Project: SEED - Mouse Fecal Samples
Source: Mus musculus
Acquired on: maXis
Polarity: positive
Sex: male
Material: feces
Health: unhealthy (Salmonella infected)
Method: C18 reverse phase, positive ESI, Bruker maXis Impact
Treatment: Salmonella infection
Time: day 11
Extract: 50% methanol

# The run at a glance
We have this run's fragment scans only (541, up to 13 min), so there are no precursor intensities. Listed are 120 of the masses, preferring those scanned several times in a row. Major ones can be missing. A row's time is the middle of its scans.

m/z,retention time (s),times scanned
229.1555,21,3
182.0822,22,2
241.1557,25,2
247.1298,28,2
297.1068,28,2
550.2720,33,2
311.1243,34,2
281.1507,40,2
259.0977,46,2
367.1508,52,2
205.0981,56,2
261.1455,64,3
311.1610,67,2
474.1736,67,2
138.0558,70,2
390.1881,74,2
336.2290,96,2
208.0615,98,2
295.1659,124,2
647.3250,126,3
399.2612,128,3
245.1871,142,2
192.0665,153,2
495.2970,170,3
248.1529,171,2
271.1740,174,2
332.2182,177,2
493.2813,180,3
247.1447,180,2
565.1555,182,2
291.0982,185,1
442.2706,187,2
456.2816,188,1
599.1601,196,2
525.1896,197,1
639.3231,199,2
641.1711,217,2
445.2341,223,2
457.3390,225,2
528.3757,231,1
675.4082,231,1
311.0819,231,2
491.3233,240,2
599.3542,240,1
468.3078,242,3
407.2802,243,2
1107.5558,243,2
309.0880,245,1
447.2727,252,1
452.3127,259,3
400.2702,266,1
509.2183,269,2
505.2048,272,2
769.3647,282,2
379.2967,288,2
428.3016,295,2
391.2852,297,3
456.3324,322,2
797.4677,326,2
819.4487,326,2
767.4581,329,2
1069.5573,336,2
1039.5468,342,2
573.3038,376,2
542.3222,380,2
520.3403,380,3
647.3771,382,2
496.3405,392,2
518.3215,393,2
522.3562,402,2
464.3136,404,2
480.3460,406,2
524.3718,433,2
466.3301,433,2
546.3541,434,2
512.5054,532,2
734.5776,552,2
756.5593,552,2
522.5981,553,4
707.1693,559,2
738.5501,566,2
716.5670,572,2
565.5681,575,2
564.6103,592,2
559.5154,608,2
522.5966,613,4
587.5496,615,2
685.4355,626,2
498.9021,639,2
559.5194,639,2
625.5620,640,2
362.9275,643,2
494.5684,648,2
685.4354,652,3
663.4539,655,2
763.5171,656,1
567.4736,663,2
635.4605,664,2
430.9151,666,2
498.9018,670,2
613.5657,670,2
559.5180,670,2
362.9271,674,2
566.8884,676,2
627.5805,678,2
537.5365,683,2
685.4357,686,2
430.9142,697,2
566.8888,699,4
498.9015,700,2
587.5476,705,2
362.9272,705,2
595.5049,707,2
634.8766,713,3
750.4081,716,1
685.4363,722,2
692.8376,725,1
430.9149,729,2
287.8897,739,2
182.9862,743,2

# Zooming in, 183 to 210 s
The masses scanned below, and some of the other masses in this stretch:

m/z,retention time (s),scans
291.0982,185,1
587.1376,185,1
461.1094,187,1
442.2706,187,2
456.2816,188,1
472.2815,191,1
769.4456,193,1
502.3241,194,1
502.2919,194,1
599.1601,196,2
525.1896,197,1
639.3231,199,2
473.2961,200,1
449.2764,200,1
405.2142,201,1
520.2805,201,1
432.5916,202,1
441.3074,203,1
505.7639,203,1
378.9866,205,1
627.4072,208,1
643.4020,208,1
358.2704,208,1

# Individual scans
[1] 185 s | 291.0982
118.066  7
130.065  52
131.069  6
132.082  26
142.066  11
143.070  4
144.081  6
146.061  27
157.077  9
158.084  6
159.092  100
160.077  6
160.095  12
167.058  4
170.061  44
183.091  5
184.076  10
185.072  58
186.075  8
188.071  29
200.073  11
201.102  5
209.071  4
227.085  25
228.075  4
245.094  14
[M+H]+ of C14H14N2O5; best candidate, uncertain: Malonyltryptophan, O=C(O)CC(=O)NC(Cc1c[nH]c2ccccc12)C(=O)O. (p = 0.66).
Annotated peaks: 245.094 C13H13N2O3+ loss of CH2O2; 209.071 C13H9N2O+; 201.102 C12H13N2O+ loss of C2H2O4; 200.073 C12H10NO2+ loss of C2H5NO3; 188.071 C11H10NO2+; 185.072 C11H9N2O+; 184.076 C12H10NO+; 170.061 C11H8NO+; 160.077 C10H10NO+; 159.092 C10H11N2+; 157.077 C10H9N2+; 146.061 C9H8NO+; 144.081 C10H10N+; 142.066 C10H8N+; 132.082 C9H10N+; 130.065 C9H8N+; 118.066 C8H8N+
Candidates for C14H14N2O5 [M+H]+, with the chance of each: 66% Malonyltryptophan, O=C(O)CC(=O)NC(Cc1c[nH]c2ccccc12)C(=O)O; 34% none of these

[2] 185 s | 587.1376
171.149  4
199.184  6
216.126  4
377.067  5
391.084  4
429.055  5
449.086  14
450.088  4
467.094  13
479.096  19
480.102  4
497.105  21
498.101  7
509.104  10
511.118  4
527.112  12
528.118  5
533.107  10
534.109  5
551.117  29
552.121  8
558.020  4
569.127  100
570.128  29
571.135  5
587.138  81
[M+Na]+ of C26H28O14; probably Schaftoside, O=c1cc(-c2ccc(O)cc2)oc2c(C3OCC(O)C(O)C3O)c(O)c(C3OC(CO)C(O)C(O)C3O)c(O)c12 or a near isomer. A better scan would help confirm this. (p = 0.83).
Annotated peaks: 587.138 C26H28NaO14+ precursor; 569.127 C26H26NaO13+ loss of H2O; 479.096 C23H20NaO10+; 449.086 C22H18NaO9+; 377.067 C19H14NaO7+
Candidates for C26H28O14 [M+Na]+, with the chance of each: 43% Schaftoside, O=c1cc(-c2ccc(O)cc2)oc2c(C3OCC(O)C(O)C3O)c(O)c(C3OC(CO)C(O)C(O)C3O)c(O)c12; 13% Isoschaftoside, O=c1cc(-c2ccc(O)cc2)oc2c(C3OC(CO)C(O)C(O)C3O)c(O)c(C3OCC(O)C(O)C3O)c(O)c12; 7% Apigenin 6-C-glucoside 8-C-arabinoside, O=c1cc(-c2ccc(O)cc2)oc2c(C3OC(CO)C(O)C3O)c(O)c(C3OC(CO)C(O)C(O)C3O)c(O)c12; 4% COc1ccc(-c2cc(=O)c3c(O)c(C4OCC(O)C(O)C4O)c(O)c(C4OCC(O)C(O)C4O)c3o2)cc1O; 4% O=c1cc(-c2ccc(O)cc2)oc2c(C3OC(CO)C(O)C(O)C3O)c(O)c(C3OC(CO)C(O)C3O)c(O)c12; 29% none of these

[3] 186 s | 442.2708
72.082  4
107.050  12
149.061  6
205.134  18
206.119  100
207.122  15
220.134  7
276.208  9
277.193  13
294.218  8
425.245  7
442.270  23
C25H36N3O4+; most likely C25H35N3O4 as [M+H]+. No structure assigned. (p = 0.88). Likely class: Phenols.
Annotated peaks: 442.270 C25H36N3O4+ precursor; 425.245 C25H33N2O4+ loss of NH3; 294.218 C16H28N3O2+; 277.193 C16H25N2O2+; 276.208 C16H26N3O+; 220.134 C13H18NO2+; 206.119 C12H16NO2+; 205.134 C12H17N2O+; 149.061 C9H9O2+; 107.050 C7H7O+; 72.082 C4H10N+
Candidates for C25H35N3O4 [M+H]+, with the chance of each: 11% NCCCCN(CCCNC(=O)CCc1ccc(O)cc1)C(=O)CCc1ccc(O)cc1 (in silico); 5% O=C(CCc1ccc(O)cc1)NCCCCNCCCNC(=O)CCc1ccc(O)cc1 (in silico); 84% none of these

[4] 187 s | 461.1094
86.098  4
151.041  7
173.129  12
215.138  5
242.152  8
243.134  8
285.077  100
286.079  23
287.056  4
C22H21O11+; most likely C22H20O11 as [M+H]+. No structure assigned. (p = 0.81).
Annotated peaks: 287.056 C15H11O6+; 285.077 C16H13O5+; 151.041 C8H7O3+

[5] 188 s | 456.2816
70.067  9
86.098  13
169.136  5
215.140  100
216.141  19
The ion is C21H38N5O6+. (p = 0.99).
Annotated peaks: 215.140 C10H19N2O3+; 86.098 C5H12N+

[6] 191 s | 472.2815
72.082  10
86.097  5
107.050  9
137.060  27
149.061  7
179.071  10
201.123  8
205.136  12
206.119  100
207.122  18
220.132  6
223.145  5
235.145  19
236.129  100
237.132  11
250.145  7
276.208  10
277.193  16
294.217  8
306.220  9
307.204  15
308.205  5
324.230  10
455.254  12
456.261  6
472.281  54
C26H38N3O5+; most likely C26H37N3O5 as [M+H]+. No structure assigned. (p = 0.92).
Annotated peaks: 472.281 C26H38N3O5+ precursor; 455.254 C26H35N2O5+ loss of NH3; 324.230 C17H30N3O3+; 307.204 C17H27N2O3+; 306.220 C17H28N3O2+; 277.193 C16H25N2O2+; 276.208 C16H26N3O+; 250.145 C14H20NO3+; 236.129 C13H18NO3+; 235.145 C13H19N2O2+; 223.145 C12H19N2O2+; 206.119 C12H16NO2+; 205.136 C12H17N2O+; 179.071 C10H11O3+; 149.061 C9H9O2+; 137.060 C8H9O2+; 107.050 C7H7O+; 86.097 C5H12N+
Candidates for C26H37N3O5 [M+H]+, with the chance of each: 12% COc1cc(CCC(=O)NCCCN(CCCCN)C(=O)CCc2ccc(O)cc2)ccc1O (in silico); 5% COc1cc(CCC(=O)N(CCCCN)CCCNC(=O)CCc2ccc(O)cc2)ccc1O (in silico); 83% none of these

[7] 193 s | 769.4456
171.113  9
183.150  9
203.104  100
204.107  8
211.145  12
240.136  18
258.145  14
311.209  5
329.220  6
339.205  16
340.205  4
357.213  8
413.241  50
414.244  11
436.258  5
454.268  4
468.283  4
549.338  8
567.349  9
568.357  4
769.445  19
Ion formula probably C35H61N8O11+. (p = 0.69).
Annotated peaks: 769.445 C35H61N8O11+ precursor; 568.357 C24H50N5O10+; 258.145 C11H20N3O4+; 240.136 C11H18N3O3+; 211.145 C11H19N2O2+; 183.150 C10H19N2O+; 171.113 C8H15N2O2+

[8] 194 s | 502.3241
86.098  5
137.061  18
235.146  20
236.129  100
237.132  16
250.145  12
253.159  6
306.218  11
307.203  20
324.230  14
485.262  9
Ion formula probably C23H44N5O7+. A better scan would help confirm this. (p = 0.71).
Annotated peaks: 324.230 C17H30N3O3+; 307.203 C17H27N2O3+; 306.218 C17H28N3O2+; 250.145 C14H20NO3+; 236.129 C13H18NO3+; 235.146 C13H19N2O2+; 137.061 C8H9O2+; 86.098 C5H12N+

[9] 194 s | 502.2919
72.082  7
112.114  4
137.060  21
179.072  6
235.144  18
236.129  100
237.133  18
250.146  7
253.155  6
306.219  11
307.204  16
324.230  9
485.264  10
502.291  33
Ion formula probably C27H40N3O6+. (p = 0.60).
Annotated peaks: 502.291 C27H40N3O6+ precursor; 485.264 C27H37N2O6+ loss of NH3; 324.230 C17H30N3O3+; 307.204 C17H27N2O3+; 306.219 C17H28N3O2+; 253.155 C13H21N2O3+; 250.146 C14H20NO3+; 236.129 C13H18NO3+; 235.144 C13H19N2O2+; 179.072 C10H11O3+; 137.060 C8H9O2+; 72.082 C4H10N+
Candidates for C27H39N3O6 [M+H]+, with the chance of each: 9% COc1cc(CCC(=O)NCCCN(CCCCN)C(=O)CCc2ccc(O)c(OC)c2)ccc1O (in silico); 4% COc1cc(CCC(=O)NCCCCNCCCNC(=O)CCc2ccc(O)c(OC)c2)ccc1O (in silico); 87% none of these

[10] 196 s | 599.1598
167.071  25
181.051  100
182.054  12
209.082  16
Ion formula probably C26H31O16+. (p = 0.53).
Annotated peaks: 209.082 C11H13O4+; 181.051 C9H9O4+; 167.071 C9H11O3+

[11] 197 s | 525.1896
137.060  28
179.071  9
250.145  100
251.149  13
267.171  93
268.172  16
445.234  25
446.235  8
C24H33N2O9S+; most likely C24H32N2O9S as [M+H]+. No structure assigned. (p = 0.90).
Annotated peaks: 445.234 C24H33N2O6+ loss of SO3; 267.171 C14H23N2O3+; 250.145 C14H20NO3+; 179.071 C10H11O3+; 137.060 C8H9O2+
Candidates for C24H32N2O9S [M+H]+, with the chance of each: 22% COc1cc(CCC(=O)NCCCCNC(=O)CCc2ccc(OS(=O)(=O)O)c(OC)c2)ccc1O (in silico); 78% none of these

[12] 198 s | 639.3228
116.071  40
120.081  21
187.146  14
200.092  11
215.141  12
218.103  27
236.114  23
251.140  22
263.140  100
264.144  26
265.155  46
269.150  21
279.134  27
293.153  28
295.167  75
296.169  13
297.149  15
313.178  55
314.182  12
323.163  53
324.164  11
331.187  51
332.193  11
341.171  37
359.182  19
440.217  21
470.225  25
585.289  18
Ion formula probably C30H47N4O11+. (p = 0.64).
Annotated peaks: 585.289 C27H43N3O11+•; 359.182 C16H27N2O7+; 341.171 C16H25N2O6+; 331.187 C15H27N2O6+; 323.163 C16H23N2O5+; 313.178 C15H25N2O5+; 295.167 C15H23N2O4+; 293.153 C15H21N2O4+; 279.134 C14H19N2O4+; 269.150 C13H21N2O4+; 265.155 C14H21N2O3+; 263.140 C14H19N2O3+; 251.140 C13H19N2O3+; 236.114 C9H18NO6+; 218.103 C9H16NO5+; 215.141 C10H19N2O3+; 200.092 C9H14NO4+; 187.146 C9H19N2O2+; 120.081 C8H10N+; 116.071 C5H10NO2+
Candidates for C30H46N4O11 [M+H]+, with the chance of each: 14% CC(C)CC(NC(=O)C(NCC(=O)C(O)C(O)C(O)CO)C(C)O)C(=O)NC(Cc1ccccc1)C(=O)N1CCCC1C(=O)O (in silico); 86% none of these

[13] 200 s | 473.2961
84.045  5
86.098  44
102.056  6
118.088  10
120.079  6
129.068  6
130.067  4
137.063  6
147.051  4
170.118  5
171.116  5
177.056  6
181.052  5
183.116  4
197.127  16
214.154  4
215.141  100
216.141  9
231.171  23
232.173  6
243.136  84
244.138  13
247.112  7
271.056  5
C22H41N4O7+; most likely C22H40N4O7 as [M+H]+. No structure assigned. (p = 0.91).
Annotated peaks: 247.112 C18H15O+; 243.136 C11H19N2O4+; 231.171 C11H23N2O3+; 215.141 C10H19N2O3+; 177.056 C10H9O3+; 170.118 C9H16NO2+; 130.067 C9H8N+; 129.068 C5H9N2O2+; 102.056 C4H8NO2+; 86.098 C5H12N+; 84.045 C4H6NO+

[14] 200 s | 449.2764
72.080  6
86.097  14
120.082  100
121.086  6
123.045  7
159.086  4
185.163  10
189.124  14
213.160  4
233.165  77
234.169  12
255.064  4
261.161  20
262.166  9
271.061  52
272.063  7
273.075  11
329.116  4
Ion formula probably C23H37N4O5+. (p = 0.88).
Annotated peaks: 261.161 C15H21N2O2+; 233.165 C14H21N2O+; 213.160 C11H21N2O2+; 189.124 C8H17N2O3+; 123.045 C7H7O2+; 120.082 C8H10N+; 86.097 C5H12N+; 72.080 C4H10N+
Candidates for C23H36N4O5 [M+H]+, with the chance of each: 4% CCCC(NC(=O)C(NC(=O)C(N)Cc1ccccc1)C(C)CC)C(=O)NC(C)C(=O)O (in silico); 4% CC(C)CC(NC(=O)C(N)Cc1ccccc1)C(=O)NC(C)C(=O)NC(C(=O)O)C(C)C; 3% CCC(C)C(NC(=O)C(N)Cc1ccccc1)C(=O)NC(C(=O)NC(C)C(=O)O)C(C)C (in silico); 89% none of these

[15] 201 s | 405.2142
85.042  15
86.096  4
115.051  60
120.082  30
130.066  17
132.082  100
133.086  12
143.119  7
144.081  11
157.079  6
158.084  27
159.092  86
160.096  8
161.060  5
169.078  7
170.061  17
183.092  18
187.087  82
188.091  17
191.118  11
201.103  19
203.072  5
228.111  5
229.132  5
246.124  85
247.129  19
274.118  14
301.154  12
[M+H]+ of C20H28N4O5; a weak lead is CCC(C)C(NC(=O)C(Cc1c[nH]c2ccccc12)NC(=O)C(N)CO)C(=O)O or something close to it. (p = 0.52).
Annotated peaks: 301.154 C12H21N4O5+; 246.124 C13H16N3O2+; 203.072 C12H11O3+; 201.103 C12H13N2O+; 191.118 C11H15N2O+; 187.087 C11H11N2O+; 183.092 C12H11N2+; 170.061 C11H8NO+; 159.092 C10H11N2+; 158.084 C10H10N2+•; 144.081 C10H10N+; 143.119 C7H15N2O+; 132.082 C9H10N+; 130.066 C9H8N+; 120.082 C8H10N+; 115.051 C4H7N2O2+; 86.096 C5H12N+
Candidates for C20H28N4O5 [M+H]+, with the chance of each: 18% CCC(C)C(NC(=O)C(Cc1c[nH]c2ccccc12)NC(=O)C(N)CO)C(=O)O; 10% CC(C)CC(NC(=O)C(Cc1c[nH]c2ccccc12)NC(=O)C(N)CO)C(=O)O; 72% none of these

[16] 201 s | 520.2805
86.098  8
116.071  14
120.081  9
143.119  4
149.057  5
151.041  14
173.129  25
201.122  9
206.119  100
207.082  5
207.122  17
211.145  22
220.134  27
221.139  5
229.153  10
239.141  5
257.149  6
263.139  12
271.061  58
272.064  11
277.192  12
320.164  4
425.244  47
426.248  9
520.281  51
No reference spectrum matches. No confident formula. Small ions: 120.081 C8H10N+, 116.071 C5H10NO2+, 86.098 C5H12N+.

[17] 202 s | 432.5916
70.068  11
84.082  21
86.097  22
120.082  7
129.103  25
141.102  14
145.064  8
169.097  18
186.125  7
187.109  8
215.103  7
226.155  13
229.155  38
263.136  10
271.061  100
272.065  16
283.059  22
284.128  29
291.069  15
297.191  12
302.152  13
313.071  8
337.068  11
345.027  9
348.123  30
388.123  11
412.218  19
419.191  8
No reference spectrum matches. No confident formula. Small ions: 120.082 C8H10N+, 86.097 C5H12N+, 84.082 C5H10N+. Often a marker: 84.082 (lysine or pipecolate immonium); isomers are possible.

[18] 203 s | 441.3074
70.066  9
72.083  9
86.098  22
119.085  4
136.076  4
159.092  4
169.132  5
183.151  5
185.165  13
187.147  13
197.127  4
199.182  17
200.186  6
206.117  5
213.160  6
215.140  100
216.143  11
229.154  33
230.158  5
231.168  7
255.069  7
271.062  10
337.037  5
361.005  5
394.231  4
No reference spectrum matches. No confident formula. Small ions: 86.098 C5H12N+, 70.066 C4H8N+. Often a marker: 86.098 (leucine or isoleucine immonium); isomers are possible.

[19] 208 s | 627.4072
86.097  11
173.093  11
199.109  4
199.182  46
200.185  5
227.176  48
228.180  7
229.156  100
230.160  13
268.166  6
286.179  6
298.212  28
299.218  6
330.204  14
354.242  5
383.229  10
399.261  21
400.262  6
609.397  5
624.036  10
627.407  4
C30H55N6O8+; most likely C30H54N6O8 as [M+H]+. No structure assigned. (p = 0.98). Likely class: Polypeptides.
Annotated peaks: 627.407 C30H55N6O8+ precursor; 609.397 C30H53N6O7+ loss of H2O; 354.242 C18H32N3O4+; 330.204 C15H28N3O5+; 268.166 C13H22N3O3+; 229.156 C11H21N2O3+; 227.176 C12H23N2O2+; 199.182 C11H23N2O+; 199.109 C9H15N2O3+; 173.093 C7H13N2O3+; 86.097 C5H12N+

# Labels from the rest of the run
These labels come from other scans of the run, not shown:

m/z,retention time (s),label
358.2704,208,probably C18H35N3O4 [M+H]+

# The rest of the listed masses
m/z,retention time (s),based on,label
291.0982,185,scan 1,"tentatively Malonyltryptophan, C14H14N2O5 [M+H]+"
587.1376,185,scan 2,"likely Schaftoside or an isomer, C26H28O14 [M+Na]+"
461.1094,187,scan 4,probably C22H20O11 [M+H]+
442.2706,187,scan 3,probably C25H35N3O4 [M+H]+
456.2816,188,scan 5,C21H38N5O6+
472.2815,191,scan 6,probably C26H37N3O5 [M+H]+
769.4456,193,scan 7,tentatively C35H61N8O11+
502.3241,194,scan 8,tentatively C23H44N5O7+
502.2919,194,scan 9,tentatively C27H40N3O6+
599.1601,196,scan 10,tentatively C26H31O16+
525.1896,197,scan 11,probably C24H32N2O9S [M+H]+
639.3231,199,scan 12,tentatively C30H47N4O11+
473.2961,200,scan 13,probably C22H40N4O7 [M+H]+
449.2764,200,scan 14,tentatively C23H37N4O5+
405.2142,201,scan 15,"tentatively CCC(C)C(NC(=O)C(Cc1c[nH]c2ccccc12)NC(=O)C(N)CO)C(=O)O or an isomer, C20H28N4O5 [M+H]+"
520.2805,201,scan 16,not assigned
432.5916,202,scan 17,not assigned
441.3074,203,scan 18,not assigned
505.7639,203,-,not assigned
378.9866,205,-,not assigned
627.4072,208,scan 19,probably C30H54N6O8 [M+H]+
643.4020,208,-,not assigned